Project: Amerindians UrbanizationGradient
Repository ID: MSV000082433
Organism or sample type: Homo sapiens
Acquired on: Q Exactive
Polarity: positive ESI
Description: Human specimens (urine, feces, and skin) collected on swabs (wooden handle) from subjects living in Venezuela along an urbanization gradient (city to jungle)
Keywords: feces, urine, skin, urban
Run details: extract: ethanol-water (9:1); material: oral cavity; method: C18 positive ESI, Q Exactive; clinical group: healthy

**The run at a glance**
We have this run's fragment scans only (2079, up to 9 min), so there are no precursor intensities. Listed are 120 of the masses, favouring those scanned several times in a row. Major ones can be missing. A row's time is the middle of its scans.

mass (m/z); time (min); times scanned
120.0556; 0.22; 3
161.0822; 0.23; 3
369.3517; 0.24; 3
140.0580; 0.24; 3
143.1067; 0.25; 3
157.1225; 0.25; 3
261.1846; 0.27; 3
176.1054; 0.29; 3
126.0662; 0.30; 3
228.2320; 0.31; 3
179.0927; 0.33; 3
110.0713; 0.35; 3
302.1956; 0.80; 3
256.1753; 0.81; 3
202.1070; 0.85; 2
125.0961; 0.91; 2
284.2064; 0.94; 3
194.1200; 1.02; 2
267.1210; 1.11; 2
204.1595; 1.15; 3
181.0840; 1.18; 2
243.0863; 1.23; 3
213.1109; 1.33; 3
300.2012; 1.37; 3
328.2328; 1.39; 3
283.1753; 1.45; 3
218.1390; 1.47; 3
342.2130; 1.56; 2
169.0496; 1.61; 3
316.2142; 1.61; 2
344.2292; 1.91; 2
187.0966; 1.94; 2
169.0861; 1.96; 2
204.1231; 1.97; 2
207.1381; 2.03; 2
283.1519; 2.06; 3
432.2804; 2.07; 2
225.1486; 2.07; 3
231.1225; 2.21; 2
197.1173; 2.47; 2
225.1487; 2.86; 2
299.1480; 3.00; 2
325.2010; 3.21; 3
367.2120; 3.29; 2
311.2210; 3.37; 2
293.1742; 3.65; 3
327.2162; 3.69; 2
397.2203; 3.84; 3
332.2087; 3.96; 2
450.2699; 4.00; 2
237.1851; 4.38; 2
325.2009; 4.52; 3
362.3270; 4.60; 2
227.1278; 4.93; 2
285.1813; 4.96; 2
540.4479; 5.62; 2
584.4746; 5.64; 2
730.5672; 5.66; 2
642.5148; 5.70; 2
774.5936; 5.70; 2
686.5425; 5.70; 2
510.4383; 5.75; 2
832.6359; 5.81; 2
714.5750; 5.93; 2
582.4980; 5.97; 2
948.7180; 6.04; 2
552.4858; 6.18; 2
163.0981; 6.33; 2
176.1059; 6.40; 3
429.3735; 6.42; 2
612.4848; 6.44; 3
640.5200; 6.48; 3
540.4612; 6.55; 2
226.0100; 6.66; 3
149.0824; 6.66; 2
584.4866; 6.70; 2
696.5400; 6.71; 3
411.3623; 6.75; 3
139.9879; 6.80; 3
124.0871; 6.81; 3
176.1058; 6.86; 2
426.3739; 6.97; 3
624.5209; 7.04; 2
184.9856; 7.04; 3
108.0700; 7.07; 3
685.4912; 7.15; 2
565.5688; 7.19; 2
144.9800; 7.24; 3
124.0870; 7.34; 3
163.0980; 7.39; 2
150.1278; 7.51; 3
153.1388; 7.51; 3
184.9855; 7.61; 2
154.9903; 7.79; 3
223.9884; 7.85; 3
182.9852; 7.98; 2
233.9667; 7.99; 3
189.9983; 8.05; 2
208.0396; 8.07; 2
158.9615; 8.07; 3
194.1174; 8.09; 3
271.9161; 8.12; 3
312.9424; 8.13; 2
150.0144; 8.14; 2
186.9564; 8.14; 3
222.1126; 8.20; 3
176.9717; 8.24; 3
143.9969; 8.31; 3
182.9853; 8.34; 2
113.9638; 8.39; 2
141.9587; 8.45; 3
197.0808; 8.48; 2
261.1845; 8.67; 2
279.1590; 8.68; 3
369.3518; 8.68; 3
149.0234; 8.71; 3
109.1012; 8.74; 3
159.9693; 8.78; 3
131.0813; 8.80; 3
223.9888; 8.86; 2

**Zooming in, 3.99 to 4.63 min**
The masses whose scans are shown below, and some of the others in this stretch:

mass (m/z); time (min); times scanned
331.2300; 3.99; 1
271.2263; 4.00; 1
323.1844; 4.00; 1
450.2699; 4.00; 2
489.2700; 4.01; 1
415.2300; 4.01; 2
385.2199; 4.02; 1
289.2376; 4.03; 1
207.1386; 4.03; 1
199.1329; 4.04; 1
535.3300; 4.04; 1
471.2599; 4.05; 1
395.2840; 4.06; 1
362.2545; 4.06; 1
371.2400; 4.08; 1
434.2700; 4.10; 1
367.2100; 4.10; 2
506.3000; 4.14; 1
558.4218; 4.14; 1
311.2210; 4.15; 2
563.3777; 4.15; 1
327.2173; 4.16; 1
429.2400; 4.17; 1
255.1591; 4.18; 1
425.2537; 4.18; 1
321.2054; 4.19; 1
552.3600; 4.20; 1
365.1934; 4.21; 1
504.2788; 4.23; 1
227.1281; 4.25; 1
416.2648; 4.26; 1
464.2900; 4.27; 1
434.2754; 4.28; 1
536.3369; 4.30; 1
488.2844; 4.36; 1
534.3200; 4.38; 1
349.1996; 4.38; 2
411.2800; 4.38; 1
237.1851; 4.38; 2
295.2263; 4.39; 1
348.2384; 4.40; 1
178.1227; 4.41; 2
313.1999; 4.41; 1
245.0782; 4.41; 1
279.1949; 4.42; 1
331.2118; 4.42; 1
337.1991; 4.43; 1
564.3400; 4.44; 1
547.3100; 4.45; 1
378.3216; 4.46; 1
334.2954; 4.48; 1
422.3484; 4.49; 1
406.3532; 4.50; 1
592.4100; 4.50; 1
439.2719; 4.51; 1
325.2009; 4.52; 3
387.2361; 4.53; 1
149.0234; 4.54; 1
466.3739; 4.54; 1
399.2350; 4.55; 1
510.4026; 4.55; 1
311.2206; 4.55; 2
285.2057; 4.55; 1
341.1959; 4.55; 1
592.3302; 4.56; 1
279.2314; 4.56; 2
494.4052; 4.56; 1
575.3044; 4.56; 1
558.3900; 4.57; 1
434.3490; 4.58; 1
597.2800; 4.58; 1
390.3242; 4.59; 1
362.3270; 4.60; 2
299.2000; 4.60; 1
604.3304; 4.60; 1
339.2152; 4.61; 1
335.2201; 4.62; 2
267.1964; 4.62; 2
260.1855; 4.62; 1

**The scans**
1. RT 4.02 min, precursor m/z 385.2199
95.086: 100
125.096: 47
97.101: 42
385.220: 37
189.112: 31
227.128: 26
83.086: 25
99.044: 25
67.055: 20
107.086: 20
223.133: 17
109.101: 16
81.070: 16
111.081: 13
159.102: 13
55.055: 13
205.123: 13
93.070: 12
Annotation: Ion formula probably C20H33O7+. This ion alone may not settle the call. Confidence 0.68.
Peak formulas, by exact mass: 385.220 precursor | 227.128 C12H19O4+ (loss of C8H14O3) | 223.133 C13H19O3+ (loss of C7H14O4) | 205.123 C13H17O2+ (loss of C7H16O5) | 189.112 C9H17O4+ (loss of C11H16O3) | 159.102 C8H15O3+ | 111.081 C7H11O+ | 109.101 C8H13+ | 107.086 C8H11+ | 99.044 C5H7O2+ | 97.101 C7H13+ | 95.086 C7H11+ | 93.070 C7H9+ | 83.086 C6H11+ | 81.070 C6H9+ | 67.055 C5H7+ | 55.055 C4H7+

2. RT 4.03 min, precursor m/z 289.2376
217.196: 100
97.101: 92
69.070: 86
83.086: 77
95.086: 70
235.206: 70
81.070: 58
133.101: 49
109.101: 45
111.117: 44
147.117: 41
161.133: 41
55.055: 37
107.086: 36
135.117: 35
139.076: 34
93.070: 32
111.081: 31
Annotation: C16H33O4+; most likely C16H32O4 as [M+H]+. No structure assigned. Confidence 0.99. Likely class: Fatty Acyls.
Peak formulas, by exact mass: 235.206 C16H27O+ (loss of 3 H2O) | 217.196 C16H25+ | 147.117 C11H15+ | 139.076 C8H11O2+ | 135.117 C10H15+ | 133.101 C10H13+ | 111.117 C8H15+ (loss of C8H18O4) | 111.081 C7H11O+ | 109.101 C8H13+ | 107.086 C8H11+ | 97.101 C7H13+ (loss of C9H20O4) | 95.086 C7H11+ | 93.070 C7H9+ | 83.086 C6H11+ | 81.070 C6H9+ | 69.070 C5H9+ | 55.055 C4H7+
Structure candidates for C16H32O4 [M+H]+, most likely first: 10,16-dihydroxyhexadecanoic acid, O=C(O)CCCCCCCCC(O)CCCCCCO (0.13) | 9,16-dihydroxy-palmitic acid, O=C(O)CCCCCCCC(O)CCCCCCCO (0.05) | 11,16-dihydroxyhexadecanoic acid, O=C(O)CCCCCCCCCC(O)CCCCCO (0.03) | none of these (0.79)

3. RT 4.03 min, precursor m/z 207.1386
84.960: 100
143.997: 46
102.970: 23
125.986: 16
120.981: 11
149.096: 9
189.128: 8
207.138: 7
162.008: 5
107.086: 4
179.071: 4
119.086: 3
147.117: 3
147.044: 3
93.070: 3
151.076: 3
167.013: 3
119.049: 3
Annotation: Ion formula C13H19O2+; adduct and structure open. A better scan would help confirm this. Some main peaks are unassigned, so the spectrum may be mixed.

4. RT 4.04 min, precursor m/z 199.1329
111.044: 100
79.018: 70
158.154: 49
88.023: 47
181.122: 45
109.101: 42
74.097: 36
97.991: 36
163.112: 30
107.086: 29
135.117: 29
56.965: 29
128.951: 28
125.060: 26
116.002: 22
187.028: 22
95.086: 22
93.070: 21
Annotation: C11H19O3+; most likely C11H18O3 as [M+H]+. No structure assigned. Confidence 0.88.
Peak formulas, by exact mass: 181.122 C11H17O2+ (loss of H2O) | 163.112 C11H15O+ (loss of 2 H2O) | 135.117 C10H15+ (loss of CH2O2 + H2O) | 125.060 C7H9O2+ (loss of C4H10O) | 111.044 C6H7O2+ (loss of C5H12O) | 109.101 C8H13+ (loss of C3H6O3) | 107.086 C8H11+ (loss of C3H8O3) | 95.086 C7H11+ (loss of C4H8O3) | 93.070 C7H9+ (loss of C4H10O3) | 79.018 C5H3O+

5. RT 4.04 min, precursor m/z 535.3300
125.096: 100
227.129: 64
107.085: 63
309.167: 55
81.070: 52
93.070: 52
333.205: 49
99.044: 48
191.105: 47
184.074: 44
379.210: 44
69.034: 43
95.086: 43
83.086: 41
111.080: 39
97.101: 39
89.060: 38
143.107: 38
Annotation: Small ions: 107.085 C8H11+, 97.101 C7H13+, 95.086 C7H11+, 93.070 C7H9+, 89.060 C4H9O2+, 83.086 C6H11+, 81.070 C6H9+, 69.034 C4H5O+. Commonly read as 89.060 (polyethylene glycol unit), though other structures fit.

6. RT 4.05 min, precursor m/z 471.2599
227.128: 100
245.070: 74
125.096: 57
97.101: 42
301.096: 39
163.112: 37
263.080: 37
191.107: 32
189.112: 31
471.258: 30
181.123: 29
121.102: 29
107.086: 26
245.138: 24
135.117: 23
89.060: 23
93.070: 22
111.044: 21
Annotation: C24H39O9+; most likely C24H38O9 as [M+H]+. No structure assigned. Confidence 0.75.
Peak formulas, by exact mass: 471.258 precursor | 245.138 C12H21O5+ | 227.128 C12H19O4+ | 191.107 C12H15O2+ | 189.112 C9H17O4+ | 181.123 C11H17O2+ | 163.112 C11H15O+ | 135.117 C10H15+ | 111.044 C6H7O2+ | 107.086 C8H11+ | 97.101 C7H13+ | 93.070 C7H9+ | 89.060 C4H9O2+

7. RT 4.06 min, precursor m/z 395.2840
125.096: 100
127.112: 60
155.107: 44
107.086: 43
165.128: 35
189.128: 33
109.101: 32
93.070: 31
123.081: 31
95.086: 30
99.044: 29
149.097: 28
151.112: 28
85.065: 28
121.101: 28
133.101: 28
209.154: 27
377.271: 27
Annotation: Small ions: 151.112 C10H15O+, 149.097 C10H13O+, 133.101 C10H13+, 109.101 C8H13+, 107.086 C8H11+, 95.086 C7H11+, 93.070 C7H9+. Candidate ion formulas, none certain: C20H43O5S+, score 0.14.

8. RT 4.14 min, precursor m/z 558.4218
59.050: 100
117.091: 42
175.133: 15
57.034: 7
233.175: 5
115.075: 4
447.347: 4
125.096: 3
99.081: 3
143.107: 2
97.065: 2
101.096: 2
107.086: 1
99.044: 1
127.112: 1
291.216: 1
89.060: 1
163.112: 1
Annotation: PPG (9), CC(O)COC(C)COC(C)COC(C)COC(C)COC(C)COC(C)COC(C)COC(C)CO; C27H56O10, [M+NH4]+. No standard was run. Confidence 0.90. Likely class: Organooxygen compounds.
Peak formulas, by exact mass: 233.175 C12H25O4+ | 175.133 C9H19O3+ | 117.091 C6H13O2+ | 115.075 C6H11O2+ | 59.050 C3H7O+ | 57.034 C3H5O+
Structure candidates for C27H56O10 [M+NH4]+, most likely first: PPG (9), CC(O)COC(C)COC(C)COC(C)COC(C)COC(C)COC(C)COC(C)COC(C)CO (0.90) | none of these (0.10)

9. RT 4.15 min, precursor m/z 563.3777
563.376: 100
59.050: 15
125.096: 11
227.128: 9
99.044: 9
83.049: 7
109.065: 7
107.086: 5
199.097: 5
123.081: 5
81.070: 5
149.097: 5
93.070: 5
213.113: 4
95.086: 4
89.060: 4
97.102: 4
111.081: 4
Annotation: Appears at about the same time as scan 8, and the two masses fit one molecule, C27H56O10, as [M+NH4]+ there and [M+Na]+ here. [M+Na]+ of C27H56O10, probably PPG (9), CC(O)COC(C)COC(C)COC(C)COC(C)COC(C)COC(C)COC(C)COC(C)CO. Confidence 0.81. Likely class: Organooxygen compounds. This ion alone may not settle the call.
Peak formulas, by exact mass: 563.376 precursor | 227.128 C12H19O4+ | 213.113 C11H17O4+ | 199.097 C10H15O4+ | 149.097 C10H13O+ | 123.081 C8H11O+ | 111.081 C7H11O+ | 109.065 C7H9O+ | 107.086 C8H11+ | 99.044 C5H7O2+ | 97.102 C7H13+ | 95.086 C7H11+ | 93.070 C7H9+ | 89.060 C4H9O2+ (*COC(C)CO) | 83.049 C5H7O+ | 81.070 C6H9+ | 59.050 C3H7O+

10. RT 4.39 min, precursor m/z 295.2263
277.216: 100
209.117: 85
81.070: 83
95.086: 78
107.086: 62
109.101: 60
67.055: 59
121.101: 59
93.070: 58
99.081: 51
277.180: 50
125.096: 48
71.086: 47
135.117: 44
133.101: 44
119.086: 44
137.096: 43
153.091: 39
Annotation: Ion formula C18H31O3+; adduct and structure open. Confidence 1.00.
Peak formulas, by exact mass: 277.216 C18H29O2+ (loss of H2O) | 209.117 C12H17O3+ (loss of C6H14) | 153.091 C9H13O2+ (loss of C9H18O) | 137.096 C9H13O+ (loss of C9H18O2) | 135.117 C10H15+ (loss of C8H16O3) | 133.101 C10H13+ (loss of C8H18O3) | 119.086 C9H11+ (loss of C9H20O3) | 109.101 C8H13+ (loss of C10H18O3) | 107.086 C8H11+ (loss of C10H20O3) | 99.081 C6H11O+ (loss of C12H20O2) | 95.086 C7H11+ | 93.070 C7H9+ | 81.070 C6H9+ | 71.086 C5H11+ | 67.055 C5H7+

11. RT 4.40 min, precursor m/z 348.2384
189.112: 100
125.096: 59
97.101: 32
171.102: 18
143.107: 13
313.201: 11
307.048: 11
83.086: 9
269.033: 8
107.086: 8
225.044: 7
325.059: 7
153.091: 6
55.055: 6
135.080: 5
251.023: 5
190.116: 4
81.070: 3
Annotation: C17H34NO6+; most likely C17H30O6 as [M+NH4]+. No structure assigned. Confidence 0.93. Likely class: Fatty Acyls.
Peak formulas, by exact mass: 313.201 C17H29O5+ (loss of H2O + NH3) | 189.112 C9H17O4+ (loss of C8H17NO2) | 171.102 C9H15O3+ (loss of C8H19NO3) | 153.091 C9H13O2+ | 143.107 C8H15O2+ | 135.080 C9H11O+ | 107.086 C8H11+ | 97.101 C7H13+ | 83.086 C6H11+ | 55.055 C4H7+

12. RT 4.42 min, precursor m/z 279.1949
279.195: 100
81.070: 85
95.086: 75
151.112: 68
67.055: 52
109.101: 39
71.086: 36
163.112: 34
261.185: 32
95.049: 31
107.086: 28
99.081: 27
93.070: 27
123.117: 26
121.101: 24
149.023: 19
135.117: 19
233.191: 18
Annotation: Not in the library, but it fragments like FA 18:3;O offset by -16.0313 = -CH4. Likely C17H26O3, observed as [M+H]+. Treat the relationship as a lead only.
Peak formulas, by exact mass: 279.195 precursor | 261.185 C17H25O2+ (loss of H2O) | 163.112 C11H15O+ (loss of C6H12O2) | 151.112 C10H15O+ (loss of C7H12O2) | 135.117 C10H15+ (loss of C7H12O3) | 123.117 C9H15+ (loss of C8H12O3) | 109.101 C8H13+ (loss of C9H14O3) | 107.086 C8H11+ (loss of C9H16O3) | 99.081 C6H11O+ (loss of C11H16O2) | 95.086 C7H11+ (loss of C10H16O3) | 95.049 C6H7O+ (loss of C11H20O2) | 93.070 C7H9+ (loss of C10H18O3) | 81.070 C6H9+ (loss of C11H18O3) | 71.086 C5H11+ | 67.055 C5H7+

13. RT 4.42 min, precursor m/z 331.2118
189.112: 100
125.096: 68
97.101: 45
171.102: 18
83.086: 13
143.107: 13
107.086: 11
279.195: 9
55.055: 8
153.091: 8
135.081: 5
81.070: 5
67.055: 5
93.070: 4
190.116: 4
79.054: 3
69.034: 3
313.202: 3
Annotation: Elutes with scan 11, and together they fit one molecule, C17H30O6, as [M+NH4]+ there and [M+H]+ here. So this ion is probably C17H31O6+.
Peak formulas, by exact mass: 189.112 C9H17O4+ (loss of C8H14O2) | 171.102 C9H15O3+ (loss of C8H16O3) | 153.091 C9H13O2+ (loss of C8H18O4) | 143.107 C8H15O2+ (loss of C9H16O4) | 135.081 C9H11O+ | 107.086 C8H11+ | 97.101 C7H13+ | 83.086 C6H11+ | 81.070 C6H9+ | 67.055 C5H7+ | 55.055 C4H7+
Structure candidates for C17H30O6 [M+H]+, most likely first: O=C(O)CCCCCCCOC(=O)CCCCCCCC(=O)O (in silico) (0.10) | none of these (0.90)

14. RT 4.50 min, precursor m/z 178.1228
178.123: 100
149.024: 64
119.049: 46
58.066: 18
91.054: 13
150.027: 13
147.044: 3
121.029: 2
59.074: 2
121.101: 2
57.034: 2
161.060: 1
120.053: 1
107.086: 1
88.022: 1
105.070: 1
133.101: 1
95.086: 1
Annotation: C11H16NO+; most likely C11H16NO as [M]+. No structure assigned. Confidence 0.90.
Peak formulas, by exact mass: 178.123 precursor | 119.049 C8H7O+ (loss of C3H9N) | 91.054 C7H7+ (loss of C4H9NO) | 58.066 C3H8N+ (loss of C8H8O)

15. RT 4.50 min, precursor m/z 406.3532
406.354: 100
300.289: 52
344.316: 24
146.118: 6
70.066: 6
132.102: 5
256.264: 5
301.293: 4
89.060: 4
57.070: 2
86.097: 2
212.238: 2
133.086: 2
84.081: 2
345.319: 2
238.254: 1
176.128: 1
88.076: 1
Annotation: [M+H]+ of C22H47NO5; a weak lead is CCCCCCCCCCCCN(CCOCCO)CCOCCOCCO or something close to it. Confidence 0.69. Likely class: Organonitrogen compounds.
Peak formulas, by exact mass: 406.354 precursor | 344.316 C20H42NO3+ (loss of C2H6O2) | 300.289 C18H38NO2+ (loss of C4H10O3) | 256.264 C16H34NO+ (loss of C6H14O4) | 212.238 C14H30N+ (loss of C8H18O5) | 146.118 C7H16NO2+ | 132.102 C6H14NO2+ | 86.097 C5H12N+ | 70.066 C4H8N+ | 57.070 C4H9+

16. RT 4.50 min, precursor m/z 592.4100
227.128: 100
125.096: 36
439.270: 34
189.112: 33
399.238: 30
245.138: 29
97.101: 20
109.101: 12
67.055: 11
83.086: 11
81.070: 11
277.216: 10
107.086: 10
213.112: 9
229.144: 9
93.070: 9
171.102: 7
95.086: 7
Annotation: Small ions: 109.101 C8H13+, 107.086 C8H11+, 97.101 C7H13+, 95.086 C7H11+, 93.070 C7H9+, 83.086 C6H11+, 81.070 C6H9+, 67.055 C5H7+.

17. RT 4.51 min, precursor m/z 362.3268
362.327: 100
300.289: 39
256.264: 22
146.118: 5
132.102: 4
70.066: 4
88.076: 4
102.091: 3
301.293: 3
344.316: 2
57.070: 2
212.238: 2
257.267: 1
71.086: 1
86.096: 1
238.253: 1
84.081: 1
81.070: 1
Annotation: [M+H]+ of C20H43NO4; a weak lead is CCCCCCCCCCCCN(CCOCCO)CCOCCO or something close to it. Confidence 0.56. Likely class: Organonitrogen compounds.
Peak formulas, by exact mass: 362.327 precursor | 344.316 C20H42NO3+ (loss of H2O) | 300.289 C18H38NO2+ (loss of C2H6O2) | 256.264 C16H34NO+ (loss of C4H10O3) | 146.118 C7H16NO2+ | 132.102 C6H14NO2+ | 102.091 C5H12NO+ | 88.076 C4H10NO+ | 70.066 C4H8N+ | 57.070 C4H9+

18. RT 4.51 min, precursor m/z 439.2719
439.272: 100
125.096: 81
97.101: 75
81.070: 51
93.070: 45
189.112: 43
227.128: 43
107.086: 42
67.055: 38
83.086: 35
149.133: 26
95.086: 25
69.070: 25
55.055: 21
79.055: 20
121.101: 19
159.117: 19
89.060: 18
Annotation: Ion formula probably C24H39O7+. Confidence 0.74.
Peak formulas, by exact mass: 439.272 precursor | 227.128 C12H19O4+ | 189.112 C9H17O4+ | 159.117 C12H15+ | 149.133 C11H17+ | 107.086 C8H11+ | 97.101 C7H13+ | 95.086 C7H11+ | 93.070 C7H9+ | 83.086 C6H11+ | 81.070 C6H9+ | 79.055 C6H7+ | 69.070 C5H9+ | 67.055 C5H7+ | 55.055 C4H7+

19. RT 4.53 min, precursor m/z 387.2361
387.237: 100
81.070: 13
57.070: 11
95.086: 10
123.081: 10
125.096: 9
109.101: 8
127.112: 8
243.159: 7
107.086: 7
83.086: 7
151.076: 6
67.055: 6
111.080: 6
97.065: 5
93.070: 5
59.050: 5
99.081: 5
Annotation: Ion C20H35O7+; neutral C20H34O7, RDBE 4; structure open.
Peak formulas, by exact mass: 387.237 precursor | 243.159 C13H23O4+ (loss of C7H12O3) | 151.076 C9H11O2+ | 127.112 C8H15O+ | 123.081 C8H11O+ | 111.080 C7H11O+ | 109.101 C8H13+ | 107.086 C8H11+ | 99.081 C6H11O+ | 97.065 C6H9O+ | 95.086 C7H11+ | 93.070 C7H9+ | 83.086 C6H11+ | 81.070 C6H9+ | 67.055 C5H7+ | 59.050 C3H7O+ | 57.070 C4H9+

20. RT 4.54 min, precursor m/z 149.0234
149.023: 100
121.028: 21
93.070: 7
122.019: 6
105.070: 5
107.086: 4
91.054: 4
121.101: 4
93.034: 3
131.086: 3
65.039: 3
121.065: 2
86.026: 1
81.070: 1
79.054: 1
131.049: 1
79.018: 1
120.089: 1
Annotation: Ion formula C8H5O3+; adduct and structure open.

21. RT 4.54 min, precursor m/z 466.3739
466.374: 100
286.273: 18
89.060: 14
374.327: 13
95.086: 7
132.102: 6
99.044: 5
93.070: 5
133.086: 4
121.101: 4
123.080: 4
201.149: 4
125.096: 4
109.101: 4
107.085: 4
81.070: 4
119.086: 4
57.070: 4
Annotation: C24H52NO7+; most likely C24H52NO7 as [M]+. No structure assigned. A better scan would help confirm this. Confidence 0.77.
Peak formulas, by exact mass: 466.374 precursor | 374.327 C21H44NO4+ (loss of C3H8O3) | 286.273 C17H36NO2+ (loss of C7H16O5) | 201.149 C11H21O3+ | 132.102 C6H14NO2+ | 123.080 C8H11O+ | 119.086 C9H11+ | 109.101 C8H13+ | 107.085 C8H11+ | 99.044 C5H7O2+ | 95.086 C7H11+ | 93.070 C7H9+ | 81.070 C6H9+ | 57.070 C4H9+

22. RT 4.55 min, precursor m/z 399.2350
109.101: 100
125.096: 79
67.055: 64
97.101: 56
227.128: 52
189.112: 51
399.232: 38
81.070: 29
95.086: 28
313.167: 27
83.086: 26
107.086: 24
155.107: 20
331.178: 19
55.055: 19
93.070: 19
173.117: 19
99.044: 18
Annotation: Ion formula probably C21H35O7+. A better scan would help confirm this. Confidence 0.70.
Peak formulas, by exact mass: 227.128 C12H19O4+ (loss of C9H16O3) | 189.112 C9H17O4+ | 173.117 C9H17O3+ | 155.107 C9H15O2+ | 109.101 C8H13+ | 107.086 C8H11+ | 99.044 C5H7O2+ | 97.101 C7H13+ | 95.086 C7H11+ | 93.070 C7H9+ | 83.086 C6H11+ | 81.070 C6H9+ | 67.055 C5H7+ | 55.055 C4H7+

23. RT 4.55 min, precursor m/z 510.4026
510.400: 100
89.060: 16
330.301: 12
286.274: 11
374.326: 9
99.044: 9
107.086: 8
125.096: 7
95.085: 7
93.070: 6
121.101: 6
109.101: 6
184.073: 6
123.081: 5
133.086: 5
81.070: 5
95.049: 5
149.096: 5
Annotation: Small ions: 109.101 C8H13+, 107.086 C8H11+, 95.085 C7H11+, 93.070 C7H9+, 89.060 C4H9O2+, 81.070 C6H9+. Commonly read as 89.060 (polyethylene glycol unit), though other structures fit.

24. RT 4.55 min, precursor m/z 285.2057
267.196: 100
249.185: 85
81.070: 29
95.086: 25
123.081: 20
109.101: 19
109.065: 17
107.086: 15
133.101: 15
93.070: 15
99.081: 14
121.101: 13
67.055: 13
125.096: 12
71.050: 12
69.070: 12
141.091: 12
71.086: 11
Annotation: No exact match. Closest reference: FA 18:2;O3 ([M+H-H2O]+ 311.2217), shifted by -26.0157 (-C2H2). That gives C16H29O4+. The link is tentative.
Peak formulas, by exact mass: 267.196 C16H27O3+ (loss of H2O) | 249.185 C16H25O2+ (loss of 2 H2O) | 133.101 C10H13+ | 123.081 C8H11O+ (loss of C8H18O3) | 109.101 C8H13+ (loss of C8H16O4) | 109.065 C7H9O+ (loss of C9H20O3) | 107.086 C8H11+ (loss of C8H18O4) | 99.081 C6H11O+ (loss of C10H18O3) | 95.086 C7H11+ (loss of C9H18O4) | 93.070 C7H9+ (loss of C9H20O4) | 81.070 C6H9+ | 71.086 C5H11+ | 71.050 C4H7O+ | 69.070 C5H9+ | 67.055 C5H7+

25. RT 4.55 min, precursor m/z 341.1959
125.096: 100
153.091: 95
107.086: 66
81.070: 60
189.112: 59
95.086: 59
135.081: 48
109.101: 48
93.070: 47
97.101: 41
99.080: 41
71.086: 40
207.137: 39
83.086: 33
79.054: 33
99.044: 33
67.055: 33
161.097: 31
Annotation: Ion formula probably C18H29O6+. A better scan would help confirm this. Confidence 0.88.
Peak formulas, by exact mass: 207.137 C13H19O2+ (loss of C5H10O4) | 189.112 C9H17O4+ (loss of C9H12O2) | 161.097 C11H13O+ (loss of C7H16O5) | 153.091 C9H13O2+ (loss of C9H16O4) | 135.081 C9H11O+ | 109.101 C8H13+ | 107.086 C8H11+ | 99.080 C6H11O+ | 99.044 C5H7O2+ | 97.101 C7H13+ | 95.086 C7H11+ | 93.070 C7H9+ | 83.086 C6H11+ | 81.070 C6H9+ | 79.054 C6H7+ | 71.086 C5H11+ | 67.055 C5H7+

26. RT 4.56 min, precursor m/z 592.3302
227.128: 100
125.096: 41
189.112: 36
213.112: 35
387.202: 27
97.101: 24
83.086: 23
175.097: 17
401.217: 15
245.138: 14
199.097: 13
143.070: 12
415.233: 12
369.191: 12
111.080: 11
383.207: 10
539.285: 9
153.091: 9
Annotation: Ion formula probably C28H50NO12+.
Peak formulas, by exact mass: 539.285 C28H43O10+ (loss of 2 H2O + NH3) | 415.233 C21H35O8+ (loss of C7H15NO4) | 401.217 C20H33O8+ (loss of C8H17NO4) | 387.202 C19H31O8+ | 383.207 C20H31O7+ | 369.191 C19H29O7+ | 245.138 C12H21O5+ | 227.128 C12H19O4+ | 213.112 C11H17O4+ | 199.097 C10H15O4+ | 189.112 C9H17O4+ | 175.097 C8H15O4+ | 153.091 C9H13O2+ | 143.070 C7H11O3+ | 111.080 C7H11O+ | 97.101 C7H13+ | 83.086 C6H11+

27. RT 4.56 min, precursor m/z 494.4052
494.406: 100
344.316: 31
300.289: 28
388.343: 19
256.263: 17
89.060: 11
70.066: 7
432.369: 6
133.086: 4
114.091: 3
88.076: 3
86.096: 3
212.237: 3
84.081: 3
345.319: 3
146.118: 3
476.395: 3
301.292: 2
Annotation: C26H56NO7+; most likely C26H55NO7 as [M+H]+. No structure assigned. A better scan would help confirm this. Confidence 0.78.
Peak formulas, by exact mass: 494.406 precursor | 476.395 C26H54NO6+ (loss of H2O) | 432.369 C24H50NO5+ (loss of C2H6O2) | 388.343 C22H46NO4+ (loss of C4H10O3) | 344.316 C20H42NO3+ (loss of C6H14O4) | 300.289 C18H38NO2+ (loss of C8H18O5) | 256.263 C16H34NO+ | 212.237 C14H30N+ | 146.118 C7H16NO2+ | 114.091 C6H12NO+ | 88.076 C4H10NO+ | 86.096 C5H12N+ | 84.081 C5H10N+ | 70.066 C4H8N+

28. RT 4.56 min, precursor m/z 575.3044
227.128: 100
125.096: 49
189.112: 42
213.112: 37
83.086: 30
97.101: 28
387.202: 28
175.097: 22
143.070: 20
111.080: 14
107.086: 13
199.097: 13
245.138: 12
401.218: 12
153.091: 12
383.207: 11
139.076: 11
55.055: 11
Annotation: Ion formula probably C28H47O12+.
Peak formulas, by exact mass: 401.218 C20H33O8+ (loss of C8H14O4) | 387.202 C19H31O8+ (loss of C9H16O4) | 383.207 C20H31O7+ (loss of C8H16O5) | 245.138 C12H21O5+ | 227.128 C12H19O4+ | 213.112 C11H17O4+ | 199.097 C10H15O4+ | 189.112 C9H17O4+ | 175.097 C8H15O4+ | 153.091 C9H13O2+ | 143.070 C7H11O3+ | 139.076 C8H11O2+ | 111.080 C7H11O+ | 107.086 C8H11+ | 97.101 C7H13+ | 83.086 C6H11+ | 55.055 C4H7+

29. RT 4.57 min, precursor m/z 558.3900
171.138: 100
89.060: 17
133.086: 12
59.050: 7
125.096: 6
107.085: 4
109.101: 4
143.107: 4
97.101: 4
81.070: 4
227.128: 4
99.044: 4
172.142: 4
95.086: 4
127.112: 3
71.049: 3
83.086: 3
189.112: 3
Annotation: Small ions: 89.060 C4H9O2+, 59.050 C3H7O+. Commonly read as 89.060 (polyethylene glycol unit), though other structures fit. Candidate ion formulas, none certain: C30H57NO6P+, score 0.23.

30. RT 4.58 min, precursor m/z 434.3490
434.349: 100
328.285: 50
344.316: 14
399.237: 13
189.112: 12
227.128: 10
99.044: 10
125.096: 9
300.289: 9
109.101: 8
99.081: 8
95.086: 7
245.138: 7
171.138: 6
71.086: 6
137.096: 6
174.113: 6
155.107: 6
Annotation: Small ions: 109.101 C8H13+, 95.086 C7H11+, 71.086 C5H11+. Candidate ion formulas, none certain: C23H48NO6+, score 0.28.

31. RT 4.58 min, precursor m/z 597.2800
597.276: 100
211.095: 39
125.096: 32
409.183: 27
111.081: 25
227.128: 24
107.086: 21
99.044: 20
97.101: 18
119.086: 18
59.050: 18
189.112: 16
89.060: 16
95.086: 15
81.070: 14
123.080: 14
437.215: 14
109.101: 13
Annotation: Small ions: 119.086 C9H11+, 109.101 C8H13+, 107.086 C8H11+, 97.101 C7H13+, 95.086 C7H11+, 89.060 C4H9O2+, 81.070 C6H9+, 59.050 C3H7O+. Commonly read as 89.060 (polyethylene glycol unit), though other structures fit.

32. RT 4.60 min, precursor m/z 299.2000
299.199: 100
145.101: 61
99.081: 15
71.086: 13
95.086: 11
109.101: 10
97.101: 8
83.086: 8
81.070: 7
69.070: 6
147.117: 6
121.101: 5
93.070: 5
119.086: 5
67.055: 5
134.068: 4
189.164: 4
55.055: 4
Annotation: Ion formula C20H27O2+; adduct and structure open. Confidence 1.00.
Peak formulas, by exact mass: 299.199 precursor | 189.164 C14H21+ (loss of C6H6O2) | 147.117 C11H15+ (loss of C9H12O2) | 145.101 C11H13+ (loss of C9H14O2) | 119.086 C9H11+ (loss of C11H16O2) | 109.101 C8H13+ (loss of C12H14O2) | 99.081 C6H11O+ | 97.101 C7H13+ | 95.086 C7H11+ | 93.070 C7H9+ | 83.086 C6H11+ | 81.070 C6H9+ | 71.086 C5H11+ | 69.070 C5H9+ | 67.055 C5H7+ | 55.055 C4H7+

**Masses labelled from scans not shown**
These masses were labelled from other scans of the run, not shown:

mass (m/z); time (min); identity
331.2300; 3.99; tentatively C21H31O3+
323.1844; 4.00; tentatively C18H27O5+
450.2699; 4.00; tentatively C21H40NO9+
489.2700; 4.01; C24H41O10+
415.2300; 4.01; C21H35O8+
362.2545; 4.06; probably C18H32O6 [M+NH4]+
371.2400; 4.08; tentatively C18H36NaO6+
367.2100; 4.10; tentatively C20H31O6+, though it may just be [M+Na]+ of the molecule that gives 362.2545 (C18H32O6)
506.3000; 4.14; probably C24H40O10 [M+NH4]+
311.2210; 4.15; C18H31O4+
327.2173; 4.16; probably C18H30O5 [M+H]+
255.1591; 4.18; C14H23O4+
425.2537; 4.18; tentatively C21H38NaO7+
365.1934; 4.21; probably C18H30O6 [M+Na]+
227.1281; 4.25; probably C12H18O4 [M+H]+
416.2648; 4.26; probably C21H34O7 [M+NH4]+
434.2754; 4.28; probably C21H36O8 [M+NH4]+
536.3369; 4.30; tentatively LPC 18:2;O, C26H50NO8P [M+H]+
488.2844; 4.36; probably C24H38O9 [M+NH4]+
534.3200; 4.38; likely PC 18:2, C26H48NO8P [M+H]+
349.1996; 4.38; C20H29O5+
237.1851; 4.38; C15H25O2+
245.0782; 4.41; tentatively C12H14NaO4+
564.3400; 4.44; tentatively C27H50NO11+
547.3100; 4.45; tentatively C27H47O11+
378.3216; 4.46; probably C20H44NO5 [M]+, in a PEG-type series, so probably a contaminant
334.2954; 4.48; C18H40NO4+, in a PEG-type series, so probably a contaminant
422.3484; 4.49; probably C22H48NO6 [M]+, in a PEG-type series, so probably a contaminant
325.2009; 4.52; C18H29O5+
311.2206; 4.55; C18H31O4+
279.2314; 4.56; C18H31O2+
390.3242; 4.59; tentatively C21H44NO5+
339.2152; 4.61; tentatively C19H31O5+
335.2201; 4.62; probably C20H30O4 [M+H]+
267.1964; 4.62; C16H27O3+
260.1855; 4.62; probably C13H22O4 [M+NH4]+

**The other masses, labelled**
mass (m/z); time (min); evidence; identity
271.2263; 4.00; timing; probably [M+H-H2O]+ of the molecule that gives 289.2376 (C16H32O4)
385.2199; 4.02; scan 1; tentatively C20H33O7+
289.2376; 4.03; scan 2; probably C16H32O4 [M+H]+
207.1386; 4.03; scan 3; probably C13H19O2+ (the spectrum may be mixed)
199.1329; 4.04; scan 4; probably C11H18O3 [M+H]+
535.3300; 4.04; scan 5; unknown
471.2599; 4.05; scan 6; probably C24H38O9 [M+H]+
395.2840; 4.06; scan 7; unknown
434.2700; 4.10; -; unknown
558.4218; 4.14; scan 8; PPG (9), C27H56O10 [M+NH4]+, usually a lab contaminant
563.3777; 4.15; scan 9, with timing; probably [M+Na]+ of the molecule that gives 558.4218 (PPG (9)), usually a lab contaminant
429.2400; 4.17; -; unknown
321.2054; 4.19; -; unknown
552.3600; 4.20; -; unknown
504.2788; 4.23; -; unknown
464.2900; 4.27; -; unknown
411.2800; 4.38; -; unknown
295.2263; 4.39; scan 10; C18H31O3+
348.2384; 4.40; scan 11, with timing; probably [M+NH4]+ of the molecule that gives 331.2118 (C17H30O6)
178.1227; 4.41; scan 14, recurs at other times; probably C11H16NO [M]+ (perhaps background, or a peak's tail)
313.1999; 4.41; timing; probably [M+H-H2O]+ of the molecule that gives 331.2118 (C17H30O6)
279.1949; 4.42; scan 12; probably C17H26O3 [M+H]+
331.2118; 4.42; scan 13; probably C17H30O6 [M+H]+
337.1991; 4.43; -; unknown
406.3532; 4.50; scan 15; tentatively CCCCCCCCCCCCN(CCOCCO)CCOCCOCCO or an isomer, C22H47NO5 [M+H]+, usually a lab contaminant
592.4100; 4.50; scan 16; unknown
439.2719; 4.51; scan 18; tentatively C24H39O7+
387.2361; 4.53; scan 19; C20H35O7+
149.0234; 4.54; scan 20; probably C8H5O3+
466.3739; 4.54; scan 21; probably C24H52NO7 [M]+, in a PEG-type series, so probably a contaminant
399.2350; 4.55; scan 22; tentatively C21H35O7+
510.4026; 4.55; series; likely a PEG-type polymer or detergent, in a series 44.026 Da apart in neutral mass
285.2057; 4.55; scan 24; C16H29O4+
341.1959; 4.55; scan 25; tentatively C18H29O6+
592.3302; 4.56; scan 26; tentatively C28H50NO12+
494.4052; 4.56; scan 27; probably C26H55NO7 [M+H]+
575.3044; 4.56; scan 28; tentatively C28H47O12+
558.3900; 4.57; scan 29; unknown
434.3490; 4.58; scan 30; unknown
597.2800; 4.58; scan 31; unknown
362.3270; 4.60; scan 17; tentatively CCCCCCCCCCCCN(CCOCCO)CCOCCO or an isomer, C20H43NO4 [M+H]+, usually a lab contaminant
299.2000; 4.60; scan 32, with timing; probably [M+H-2H2O]+ of the molecule that gives 335.2201 (C20H30O4)
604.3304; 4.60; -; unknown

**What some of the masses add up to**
- At 4.03 min, 2 masses probably come from one molecule, C16H32O4: 289.2376 [M+H]+ and 271.2263 [M+H-H2O]+.
- At 4.14 min, 2 masses probably come from one molecule, PPG (9) (C27H56O10), usually a lab contaminant: 558.4218 [M+NH4]+ and 563.3777 [M+Na]+.
- At 4.42 min, 3 masses probably come from one molecule, C17H30O6: 331.2118 [M+H]+, 348.2384 [M+NH4]+ and 313.1999 [M+H-H2O]+.
- At 4.62 min, 2 masses probably come from one molecule, C20H30O4: 335.2201 [M+H]+ and 299.2000 [M+H-2H2O]+.